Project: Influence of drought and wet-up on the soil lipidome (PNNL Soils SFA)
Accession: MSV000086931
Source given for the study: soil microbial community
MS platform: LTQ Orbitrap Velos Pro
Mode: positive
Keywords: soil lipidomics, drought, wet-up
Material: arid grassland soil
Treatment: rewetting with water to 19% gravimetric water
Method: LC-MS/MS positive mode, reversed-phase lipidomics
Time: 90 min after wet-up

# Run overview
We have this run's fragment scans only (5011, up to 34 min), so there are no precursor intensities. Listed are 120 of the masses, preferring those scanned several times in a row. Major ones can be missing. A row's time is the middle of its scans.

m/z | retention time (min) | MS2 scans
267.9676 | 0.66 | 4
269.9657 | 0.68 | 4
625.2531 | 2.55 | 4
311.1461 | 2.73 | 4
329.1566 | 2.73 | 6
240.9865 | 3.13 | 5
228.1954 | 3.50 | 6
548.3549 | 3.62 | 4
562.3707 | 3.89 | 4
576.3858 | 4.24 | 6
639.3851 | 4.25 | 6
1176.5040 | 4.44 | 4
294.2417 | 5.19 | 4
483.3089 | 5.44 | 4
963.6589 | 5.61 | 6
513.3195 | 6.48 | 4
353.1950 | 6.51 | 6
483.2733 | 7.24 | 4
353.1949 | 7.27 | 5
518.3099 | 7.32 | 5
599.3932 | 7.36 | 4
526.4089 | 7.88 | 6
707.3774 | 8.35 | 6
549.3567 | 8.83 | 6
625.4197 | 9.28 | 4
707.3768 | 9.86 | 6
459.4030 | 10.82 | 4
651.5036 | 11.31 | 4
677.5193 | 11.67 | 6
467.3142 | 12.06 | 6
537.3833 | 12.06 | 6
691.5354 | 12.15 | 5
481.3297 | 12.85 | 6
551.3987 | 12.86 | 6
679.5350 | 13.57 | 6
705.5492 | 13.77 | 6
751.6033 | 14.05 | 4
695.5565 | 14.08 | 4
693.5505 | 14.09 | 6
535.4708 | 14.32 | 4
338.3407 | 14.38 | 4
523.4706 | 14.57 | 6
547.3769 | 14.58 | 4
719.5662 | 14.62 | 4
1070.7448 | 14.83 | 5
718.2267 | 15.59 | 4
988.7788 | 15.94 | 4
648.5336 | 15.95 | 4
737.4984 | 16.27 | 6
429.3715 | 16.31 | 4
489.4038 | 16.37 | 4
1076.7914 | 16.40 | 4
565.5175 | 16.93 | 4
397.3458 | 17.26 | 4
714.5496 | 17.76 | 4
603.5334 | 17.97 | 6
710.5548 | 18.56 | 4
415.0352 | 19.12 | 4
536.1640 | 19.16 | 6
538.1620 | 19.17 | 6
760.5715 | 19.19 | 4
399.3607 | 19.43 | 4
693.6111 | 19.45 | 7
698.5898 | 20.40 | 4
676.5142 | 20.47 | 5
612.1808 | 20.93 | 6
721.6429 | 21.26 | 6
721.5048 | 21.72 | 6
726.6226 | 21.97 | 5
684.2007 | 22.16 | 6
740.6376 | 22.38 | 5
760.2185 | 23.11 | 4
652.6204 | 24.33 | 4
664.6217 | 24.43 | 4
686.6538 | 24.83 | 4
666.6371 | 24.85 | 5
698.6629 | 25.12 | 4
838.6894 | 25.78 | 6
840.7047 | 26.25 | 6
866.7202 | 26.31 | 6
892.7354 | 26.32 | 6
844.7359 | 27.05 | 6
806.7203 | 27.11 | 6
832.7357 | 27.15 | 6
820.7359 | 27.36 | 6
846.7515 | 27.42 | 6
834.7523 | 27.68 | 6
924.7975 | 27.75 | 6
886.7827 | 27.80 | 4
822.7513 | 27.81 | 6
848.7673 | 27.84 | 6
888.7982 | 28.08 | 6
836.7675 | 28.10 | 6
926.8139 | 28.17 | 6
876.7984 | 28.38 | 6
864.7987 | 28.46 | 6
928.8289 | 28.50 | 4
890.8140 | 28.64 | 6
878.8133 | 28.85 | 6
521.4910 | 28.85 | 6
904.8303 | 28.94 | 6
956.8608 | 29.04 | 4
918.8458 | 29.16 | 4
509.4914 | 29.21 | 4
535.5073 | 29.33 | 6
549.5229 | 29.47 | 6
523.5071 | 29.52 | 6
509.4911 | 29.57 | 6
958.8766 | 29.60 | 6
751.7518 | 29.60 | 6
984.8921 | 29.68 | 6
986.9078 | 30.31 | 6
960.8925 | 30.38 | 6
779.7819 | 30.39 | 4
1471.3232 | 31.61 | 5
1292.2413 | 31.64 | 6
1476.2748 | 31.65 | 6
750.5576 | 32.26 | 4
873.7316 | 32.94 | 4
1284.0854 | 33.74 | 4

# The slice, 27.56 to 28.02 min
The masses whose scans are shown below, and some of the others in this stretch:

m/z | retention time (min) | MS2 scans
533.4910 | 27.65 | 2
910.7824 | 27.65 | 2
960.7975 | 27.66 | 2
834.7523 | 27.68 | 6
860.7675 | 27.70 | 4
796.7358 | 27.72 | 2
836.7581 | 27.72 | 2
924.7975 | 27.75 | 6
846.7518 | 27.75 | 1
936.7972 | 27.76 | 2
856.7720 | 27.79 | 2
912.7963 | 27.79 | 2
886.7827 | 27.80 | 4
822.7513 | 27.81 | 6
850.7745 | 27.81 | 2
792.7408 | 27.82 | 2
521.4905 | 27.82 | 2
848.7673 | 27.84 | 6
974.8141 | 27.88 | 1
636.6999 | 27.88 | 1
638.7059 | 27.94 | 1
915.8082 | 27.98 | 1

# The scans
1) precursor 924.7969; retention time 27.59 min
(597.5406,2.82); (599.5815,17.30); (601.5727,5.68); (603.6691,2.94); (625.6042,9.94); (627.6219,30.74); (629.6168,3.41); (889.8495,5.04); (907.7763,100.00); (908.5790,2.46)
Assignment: Ion formula probably C59H106NO6+.

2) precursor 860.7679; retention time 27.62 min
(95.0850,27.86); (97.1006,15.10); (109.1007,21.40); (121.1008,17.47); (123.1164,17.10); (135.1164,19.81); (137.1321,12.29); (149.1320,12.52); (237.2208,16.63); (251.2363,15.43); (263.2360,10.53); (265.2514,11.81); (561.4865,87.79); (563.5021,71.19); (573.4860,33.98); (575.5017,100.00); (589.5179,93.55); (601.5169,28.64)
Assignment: [M+NH4]+ of TG 51:3, C54H98O6 (rule-based lipid annotation).
Assigned peaks: 95.0850 = C7H11+; 97.1006 = C7H13+; 109.1007 = C8H13+; 121.1008 = C9H13+; 123.1164 = C9H15+; 135.1164 = C10H15+; 137.1321 = C10H17+; 149.1320 = C11H17+; 237.2208 = C16H29O+; 251.2363 = C17H31O+; 263.2360 = C18H31O+; 265.2514 = C18H33O+; 561.4865 = C36H65O4+; 563.5021 = C36H67O4+; 573.4860 = C37H65O4+; 575.5017 = C37H67O4+; 589.5179 = C38H69O4+; 601.5169 = C39H69O4+

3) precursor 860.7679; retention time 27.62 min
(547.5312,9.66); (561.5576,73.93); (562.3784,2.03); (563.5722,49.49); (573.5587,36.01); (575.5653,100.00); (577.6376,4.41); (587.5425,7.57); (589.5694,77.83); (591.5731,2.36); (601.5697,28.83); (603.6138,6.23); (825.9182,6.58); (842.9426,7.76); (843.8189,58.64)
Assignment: Ion formula probably C54H102NO6+. This scan alone may not settle the call.

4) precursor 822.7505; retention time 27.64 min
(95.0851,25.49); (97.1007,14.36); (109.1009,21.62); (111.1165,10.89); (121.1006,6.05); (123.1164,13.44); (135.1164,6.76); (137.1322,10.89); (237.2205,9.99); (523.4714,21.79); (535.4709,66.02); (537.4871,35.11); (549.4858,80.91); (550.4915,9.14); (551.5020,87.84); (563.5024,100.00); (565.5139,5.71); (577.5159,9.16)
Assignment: Level 3: TG 48:1 | C51H96O6 | [M+NH4]+.
Assigned peaks: 95.0851 = C7H11+; 97.1007 = C7H13+; 109.1009 = C8H13+; 111.1165 = C8H15+; 121.1006 = C9H13+; 123.1164 = C9H15+; 135.1164 = C10H15+; 137.1322 = C10H17+; 237.2205 = C16H29O+; 523.4714 = C33H63O4+; 535.4709 = C34H63O4+; 537.4871 = C34H65O4+; 549.4858 = C35H65O4+; 551.5020 = C35H67O4+; 563.5024 = C36H67O4+; 577.5159 = C37H69O4+

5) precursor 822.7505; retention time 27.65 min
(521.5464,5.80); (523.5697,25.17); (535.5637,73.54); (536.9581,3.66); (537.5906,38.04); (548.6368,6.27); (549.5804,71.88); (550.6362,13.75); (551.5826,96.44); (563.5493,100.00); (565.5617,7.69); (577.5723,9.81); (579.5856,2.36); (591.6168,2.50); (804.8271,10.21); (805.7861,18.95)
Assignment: Ion formula probably C51H100NO6+. This scan alone may not settle the call.

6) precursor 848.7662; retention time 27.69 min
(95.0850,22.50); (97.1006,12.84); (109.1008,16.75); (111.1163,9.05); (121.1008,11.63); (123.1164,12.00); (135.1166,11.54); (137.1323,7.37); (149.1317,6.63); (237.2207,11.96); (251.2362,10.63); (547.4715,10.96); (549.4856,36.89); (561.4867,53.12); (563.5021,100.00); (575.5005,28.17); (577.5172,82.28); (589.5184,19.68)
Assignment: Lipid: TG 50:2 (C53H98O6, [M+NH4]+).
Assigned peaks: 95.0850 = C7H11+; 97.1006 = C7H13+; 109.1008 = C8H13+; 111.1163 = C8H15+; 121.1008 = C9H13+; 123.1164 = C9H15+; 135.1166 = C10H15+; 137.1323 = C10H17+; 149.1317 = C11H17+; 237.2207 = C16H29O+; 251.2362 = C17H31O+; 547.4715 = C35H63O4+; 549.4856 = C35H65O4+; 561.4867 = C36H65O4+; 563.5021 = C36H67O4+; 575.5005 = C37H67O4+; 577.5172 = C37H69O4+; 589.5184 = C38H69O4+

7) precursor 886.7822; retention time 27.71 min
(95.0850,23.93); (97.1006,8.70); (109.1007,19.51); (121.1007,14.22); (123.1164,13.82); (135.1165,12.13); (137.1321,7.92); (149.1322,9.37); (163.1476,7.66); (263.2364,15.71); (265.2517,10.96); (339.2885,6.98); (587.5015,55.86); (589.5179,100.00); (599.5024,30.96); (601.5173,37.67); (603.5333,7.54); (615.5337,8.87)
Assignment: [M+NH4]+ of TG 53:4, C56H100O6 (rule-based lipid annotation). Only the total of carbons and double bonds is known.
Assigned peaks: 95.0850 = C7H11+; 97.1006 = C7H13+; 109.1007 = C8H13+; 121.1007 = C9H13+; 123.1164 = C9H15+; 135.1165 = C10H15+; 137.1321 = C10H17+; 149.1322 = C11H17+; 163.1476 = C12H19+; 263.2364 = C18H31O+; 265.2517 = C18H33O+; 339.2885 = C21H39O3+; 587.5015 = C38H67O4+; 589.5179 = C38H69O4+; 599.5024 = C39H67O4+; 601.5173 = C39H69O4+; 603.5333 = C39H71O4+; 615.5337 = C40H71O4+

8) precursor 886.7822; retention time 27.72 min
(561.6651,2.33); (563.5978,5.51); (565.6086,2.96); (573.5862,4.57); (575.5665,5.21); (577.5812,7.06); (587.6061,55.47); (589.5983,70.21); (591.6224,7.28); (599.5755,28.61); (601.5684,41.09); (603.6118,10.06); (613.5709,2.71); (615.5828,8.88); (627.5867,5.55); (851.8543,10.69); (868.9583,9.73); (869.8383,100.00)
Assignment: Ion formula probably C56H104NO6+.

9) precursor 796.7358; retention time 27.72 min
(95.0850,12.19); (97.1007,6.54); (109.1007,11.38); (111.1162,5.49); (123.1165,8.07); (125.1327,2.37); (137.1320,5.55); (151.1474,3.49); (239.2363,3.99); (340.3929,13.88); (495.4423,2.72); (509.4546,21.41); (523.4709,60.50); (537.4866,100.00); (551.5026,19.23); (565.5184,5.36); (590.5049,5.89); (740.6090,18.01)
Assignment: [M+NH4]+ of TG 46:0, C49H94O6 (rule-based lipid annotation).
Assigned peaks: 95.0850 = C7H11+; 97.1007 = C7H13+; 109.1007 = C8H13+; 111.1162 = C8H15+; 123.1165 = C9H15+; 137.1320 = C10H17+; 340.3929 = C23H50N+; 509.4546 = C32H61O4+; 523.4709 = C33H63O4+; 537.4866 = C34H65O4+; 551.5026 = C35H67O4+; 565.5184 = C36H69O4+

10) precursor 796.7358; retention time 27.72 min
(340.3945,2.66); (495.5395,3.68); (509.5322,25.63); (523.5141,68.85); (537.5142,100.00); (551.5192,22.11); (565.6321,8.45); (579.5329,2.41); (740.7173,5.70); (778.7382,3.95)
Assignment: Ion formula C49H98NO6+; adduct and structure open.

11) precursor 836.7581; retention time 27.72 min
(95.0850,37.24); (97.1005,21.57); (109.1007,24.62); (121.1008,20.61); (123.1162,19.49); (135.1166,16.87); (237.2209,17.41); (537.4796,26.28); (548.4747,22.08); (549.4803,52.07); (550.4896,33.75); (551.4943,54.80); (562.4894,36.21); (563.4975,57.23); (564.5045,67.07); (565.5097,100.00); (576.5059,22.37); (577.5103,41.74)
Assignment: Ion formula probably C52H100NO6+. What was isolated is the M+2 isotope of that ion.

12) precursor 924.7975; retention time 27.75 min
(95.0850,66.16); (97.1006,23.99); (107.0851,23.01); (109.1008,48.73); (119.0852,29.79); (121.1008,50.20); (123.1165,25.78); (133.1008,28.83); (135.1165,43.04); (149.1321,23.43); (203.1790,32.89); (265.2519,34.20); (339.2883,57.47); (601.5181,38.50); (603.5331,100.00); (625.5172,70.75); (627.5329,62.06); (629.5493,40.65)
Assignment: triacylglycerol; TG 56:6; C59H102O6; [M+NH4]+.
Assigned peaks: 95.0850 = C7H11+; 97.1006 = C7H13+; 107.0851 = C8H11+; 109.1008 = C8H13+; 119.0852 = C9H11+; 121.1008 = C9H13+; 123.1165 = C9H15+; 133.1008 = C10H13+; 135.1165 = C10H15+; 149.1321 = C11H17+; 203.1790 = C15H23+; 265.2519 = C18H33O+; 339.2883 = C21H39O3+; 601.5181 = C39H69O4+; 603.5331 = C39H71O4+; 625.5172 = C41H69O4+; 627.5329 = C41H71O4+; 629.5493 = C41H73O4+

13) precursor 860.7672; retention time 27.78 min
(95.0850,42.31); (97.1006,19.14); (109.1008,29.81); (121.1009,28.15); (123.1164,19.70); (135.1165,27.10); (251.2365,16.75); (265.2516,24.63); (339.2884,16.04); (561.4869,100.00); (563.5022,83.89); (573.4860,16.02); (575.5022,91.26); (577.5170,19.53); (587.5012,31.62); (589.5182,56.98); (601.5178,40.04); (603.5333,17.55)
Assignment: Lipid: TG 51:3 (C54H98O6, [M+NH4]+).
Assigned peaks: 95.0850 = C7H11+; 97.1006 = C7H13+; 109.1008 = C8H13+; 121.1009 = C9H13+; 123.1164 = C9H15+; 135.1165 = C10H15+; 251.2365 = C17H31O+; 265.2516 = C18H33O+; 339.2884 = C21H39O3+; 561.4869 = C36H65O4+; 563.5022 = C36H67O4+; 573.4860 = C37H65O4+; 575.5022 = C37H67O4+; 577.5170 = C37H69O4+; 587.5012 = C38H67O4+; 589.5182 = C38H69O4+; 601.5178 = C39H69O4+; 603.5333 = C39H71O4+

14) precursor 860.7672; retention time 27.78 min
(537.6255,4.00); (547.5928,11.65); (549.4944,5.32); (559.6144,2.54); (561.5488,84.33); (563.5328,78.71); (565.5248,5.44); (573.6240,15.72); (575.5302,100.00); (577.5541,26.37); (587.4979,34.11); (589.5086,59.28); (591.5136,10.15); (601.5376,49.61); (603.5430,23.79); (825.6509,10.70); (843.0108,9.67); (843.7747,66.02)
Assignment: Ion formula C54H102NO6+; adduct and structure open.

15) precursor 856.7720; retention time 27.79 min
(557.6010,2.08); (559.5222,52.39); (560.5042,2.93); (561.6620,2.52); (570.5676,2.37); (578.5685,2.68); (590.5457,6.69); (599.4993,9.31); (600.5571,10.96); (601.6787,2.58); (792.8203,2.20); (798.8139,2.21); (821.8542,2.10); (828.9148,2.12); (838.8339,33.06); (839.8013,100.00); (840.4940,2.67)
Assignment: Ion formula probably C55H102NO5+.

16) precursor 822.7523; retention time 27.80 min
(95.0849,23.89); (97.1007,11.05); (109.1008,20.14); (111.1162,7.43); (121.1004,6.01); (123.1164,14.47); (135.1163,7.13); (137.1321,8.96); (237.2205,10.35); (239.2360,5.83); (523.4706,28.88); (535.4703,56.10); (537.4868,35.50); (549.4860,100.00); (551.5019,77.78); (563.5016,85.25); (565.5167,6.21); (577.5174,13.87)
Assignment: Level 3: TG 48:1 | C51H96O6 | [M+NH4]+.
Assigned peaks: 95.0849 = C7H11+; 97.1007 = C7H13+; 109.1008 = C8H13+; 111.1162 = C8H15+; 121.1004 = C9H13+; 123.1164 = C9H15+; 135.1163 = C10H15+; 137.1321 = C10H17+; 237.2205 = C16H29O+; 239.2360 = C16H31O+; 523.4706 = C33H63O4+; 535.4703 = C34H63O4+; 537.4868 = C34H65O4+; 549.4860 = C35H65O4+; 551.5019 = C35H67O4+; 563.5016 = C36H67O4+; 565.5167 = C36H69O4+; 577.5174 = C37H69O4+

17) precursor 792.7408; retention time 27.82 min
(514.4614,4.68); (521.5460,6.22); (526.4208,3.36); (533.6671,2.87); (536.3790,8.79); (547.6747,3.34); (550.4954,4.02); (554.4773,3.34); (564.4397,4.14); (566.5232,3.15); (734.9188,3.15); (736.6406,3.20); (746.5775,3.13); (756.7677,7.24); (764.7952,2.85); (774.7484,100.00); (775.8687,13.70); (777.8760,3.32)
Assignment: Ion formula probably C50H98NO5+. This scan alone may not settle the call.

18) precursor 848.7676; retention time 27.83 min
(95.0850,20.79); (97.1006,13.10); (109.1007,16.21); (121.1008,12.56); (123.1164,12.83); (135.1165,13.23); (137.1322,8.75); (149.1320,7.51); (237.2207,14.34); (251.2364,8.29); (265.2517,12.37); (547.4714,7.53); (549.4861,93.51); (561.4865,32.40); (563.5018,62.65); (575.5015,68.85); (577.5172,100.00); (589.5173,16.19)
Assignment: triacylglycerol; TG 50:2; C53H98O6; [M+NH4]+.
Assigned peaks: 95.0850 = C7H11+; 97.1006 = C7H13+; 109.1007 = C8H13+; 121.1008 = C9H13+; 123.1164 = C9H15+; 135.1165 = C10H15+; 137.1322 = C10H17+; 149.1320 = C11H17+; 237.2207 = C16H29O+; 251.2364 = C17H31O+; 265.2517 = C18H33O+; 547.4714 = C35H63O4+; 549.4861 = C35H65O4+; 561.4865 = C36H65O4+; 563.5018 = C36H67O4+; 575.5015 = C37H67O4+; 577.5172 = C37H69O4+; 589.5173 = C38H69O4+

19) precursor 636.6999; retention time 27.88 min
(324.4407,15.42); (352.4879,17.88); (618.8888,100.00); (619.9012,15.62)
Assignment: Reads as inorganic or metal-containing ion. This scan alone may not settle the call. (p = 0.78)

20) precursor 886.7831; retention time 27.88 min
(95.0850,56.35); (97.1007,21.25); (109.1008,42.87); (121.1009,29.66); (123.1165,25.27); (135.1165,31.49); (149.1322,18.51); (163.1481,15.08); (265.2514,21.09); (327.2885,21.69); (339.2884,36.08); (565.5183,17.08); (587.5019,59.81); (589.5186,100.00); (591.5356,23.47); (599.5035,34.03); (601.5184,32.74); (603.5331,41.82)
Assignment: [M+NH4]+ of TG 53:4, C56H100O6 (rule-based lipid annotation). Sum composition; the individual chains are not resolved.
Assigned peaks: 95.0850 = C7H11+; 97.1007 = C7H13+; 109.1008 = C8H13+; 121.1009 = C9H13+; 123.1165 = C9H15+; 135.1165 = C10H15+; 149.1322 = C11H17+; 163.1481 = C12H19+; 265.2514 = C18H33O+; 327.2885 = C20H39O3+; 339.2884 = C21H39O3+; 565.5183 = C36H69O4+; 587.5019 = C38H67O4+; 589.5186 = C38H69O4+; 599.5035 = C39H67O4+; 601.5184 = C39H69O4+; 603.5331 = C39H71O4+

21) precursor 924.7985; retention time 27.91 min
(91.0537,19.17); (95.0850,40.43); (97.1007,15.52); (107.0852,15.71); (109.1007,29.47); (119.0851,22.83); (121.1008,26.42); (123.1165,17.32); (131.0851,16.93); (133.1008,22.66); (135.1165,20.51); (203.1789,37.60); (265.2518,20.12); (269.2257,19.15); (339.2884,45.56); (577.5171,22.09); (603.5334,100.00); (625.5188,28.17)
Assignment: [M+NH4]+ of TG 56:6, C59H102O6 (rule-based lipid annotation).
Assigned peaks: 91.0537 = C7H7+; 95.0850 = C7H11+; 97.1007 = C7H13+; 107.0852 = C8H11+; 109.1007 = C8H13+; 119.0851 = C9H11+; 121.1008 = C9H13+; 123.1165 = C9H15+; 131.0851 = C10H11+; 133.1008 = C10H13+; 135.1165 = C10H15+; 203.1789 = C15H23+; 265.2518 = C18H33O+; 269.2257 = C20H29+; 339.2884 = C21H39O3+; 577.5171 = C37H69O4+; 603.5334 = C39H71O4+; 625.5188 = C41H69O4+

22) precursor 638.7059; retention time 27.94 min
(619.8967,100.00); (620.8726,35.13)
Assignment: Reads as inorganic or metal-containing ion. This scan alone may not settle the call. (p = 0.78)

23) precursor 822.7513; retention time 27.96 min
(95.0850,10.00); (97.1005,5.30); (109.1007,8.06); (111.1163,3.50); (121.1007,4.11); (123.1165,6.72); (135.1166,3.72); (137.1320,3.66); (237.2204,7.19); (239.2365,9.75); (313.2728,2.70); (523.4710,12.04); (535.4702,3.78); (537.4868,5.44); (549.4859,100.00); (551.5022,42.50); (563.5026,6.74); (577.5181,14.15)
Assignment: [M+NH4]+ of TG 48:1, C51H96O6 (rule-based lipid annotation).
Assigned peaks: 95.0850 = C7H11+; 97.1005 = C7H13+; 109.1007 = C8H13+; 121.1007 = C9H13+; 123.1165 = C9H15+; 237.2204 = C16H29O+; 239.2365 = C16H31O+; 523.4710 = C33H63O4+; 537.4868 = C34H65O4+; 549.4859 = C35H65O4+; 551.5022 = C35H67O4+; 563.5026 = C36H67O4+; 577.5181 = C37H69O4+

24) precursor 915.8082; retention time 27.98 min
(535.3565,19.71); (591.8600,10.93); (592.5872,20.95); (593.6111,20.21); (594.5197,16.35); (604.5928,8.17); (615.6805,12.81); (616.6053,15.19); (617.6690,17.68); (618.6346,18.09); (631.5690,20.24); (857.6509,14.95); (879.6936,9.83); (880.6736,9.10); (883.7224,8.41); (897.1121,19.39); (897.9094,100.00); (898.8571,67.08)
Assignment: Ion formula probably C57H107N2O6+. Another ion of the same compound would help confirm this.

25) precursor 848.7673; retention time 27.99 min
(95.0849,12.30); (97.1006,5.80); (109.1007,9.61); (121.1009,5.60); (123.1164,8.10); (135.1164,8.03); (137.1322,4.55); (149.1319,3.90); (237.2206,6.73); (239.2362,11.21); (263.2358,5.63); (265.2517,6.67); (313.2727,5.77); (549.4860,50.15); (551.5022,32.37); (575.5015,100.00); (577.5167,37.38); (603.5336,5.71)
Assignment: Lipid: TG 50:2 (C53H98O6, [M+NH4]+).
Assigned peaks: 95.0849 = C7H11+; 97.1006 = C7H13+; 109.1007 = C8H13+; 121.1009 = C9H13+; 123.1164 = C9H15+; 135.1164 = C10H15+; 137.1322 = C10H17+; 237.2206 = C16H29O+; 239.2362 = C16H31O+; 263.2358 = C18H31O+; 265.2517 = C18H33O+; 313.2727 = C19H37O3+; 549.4860 = C35H65O4+; 551.5022 = C35H67O4+; 575.5015 = C37H67O4+; 577.5167 = C37H69O4+; 603.5336 = C39H71O4+

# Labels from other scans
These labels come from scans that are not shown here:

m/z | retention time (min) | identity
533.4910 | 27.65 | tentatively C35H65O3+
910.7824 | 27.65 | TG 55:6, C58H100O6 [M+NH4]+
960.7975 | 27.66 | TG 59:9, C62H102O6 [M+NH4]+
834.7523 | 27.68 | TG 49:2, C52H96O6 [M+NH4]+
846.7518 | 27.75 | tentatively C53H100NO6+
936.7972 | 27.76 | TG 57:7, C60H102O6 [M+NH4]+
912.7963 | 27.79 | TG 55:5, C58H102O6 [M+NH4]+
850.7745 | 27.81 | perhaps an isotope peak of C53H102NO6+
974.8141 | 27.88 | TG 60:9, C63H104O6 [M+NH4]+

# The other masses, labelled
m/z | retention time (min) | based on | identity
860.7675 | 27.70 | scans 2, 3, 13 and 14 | TG 51:3, C54H98O6 [M+NH4]+
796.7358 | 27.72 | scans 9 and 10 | TG 46:0, C49H94O6 [M+NH4]+
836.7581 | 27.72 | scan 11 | perhaps an isotope peak of C52H100NO6+
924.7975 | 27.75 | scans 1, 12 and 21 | TG 56:6, C59H102O6 [M+NH4]+
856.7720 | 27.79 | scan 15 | tentatively C55H102NO5+
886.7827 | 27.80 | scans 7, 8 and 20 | TG 53:4, C56H100O6 [M+NH4]+
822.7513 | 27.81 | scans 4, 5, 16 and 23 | TG 48:1, C51H96O6 [M+NH4]+
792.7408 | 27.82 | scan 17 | tentatively C50H98NO5+
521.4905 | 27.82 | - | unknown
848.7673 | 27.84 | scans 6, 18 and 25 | TG 50:2, C53H98O6 [M+NH4]+
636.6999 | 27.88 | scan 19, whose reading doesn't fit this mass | unknown
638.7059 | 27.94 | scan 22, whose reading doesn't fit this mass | unknown
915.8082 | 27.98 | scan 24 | tentatively C57H107N2O6+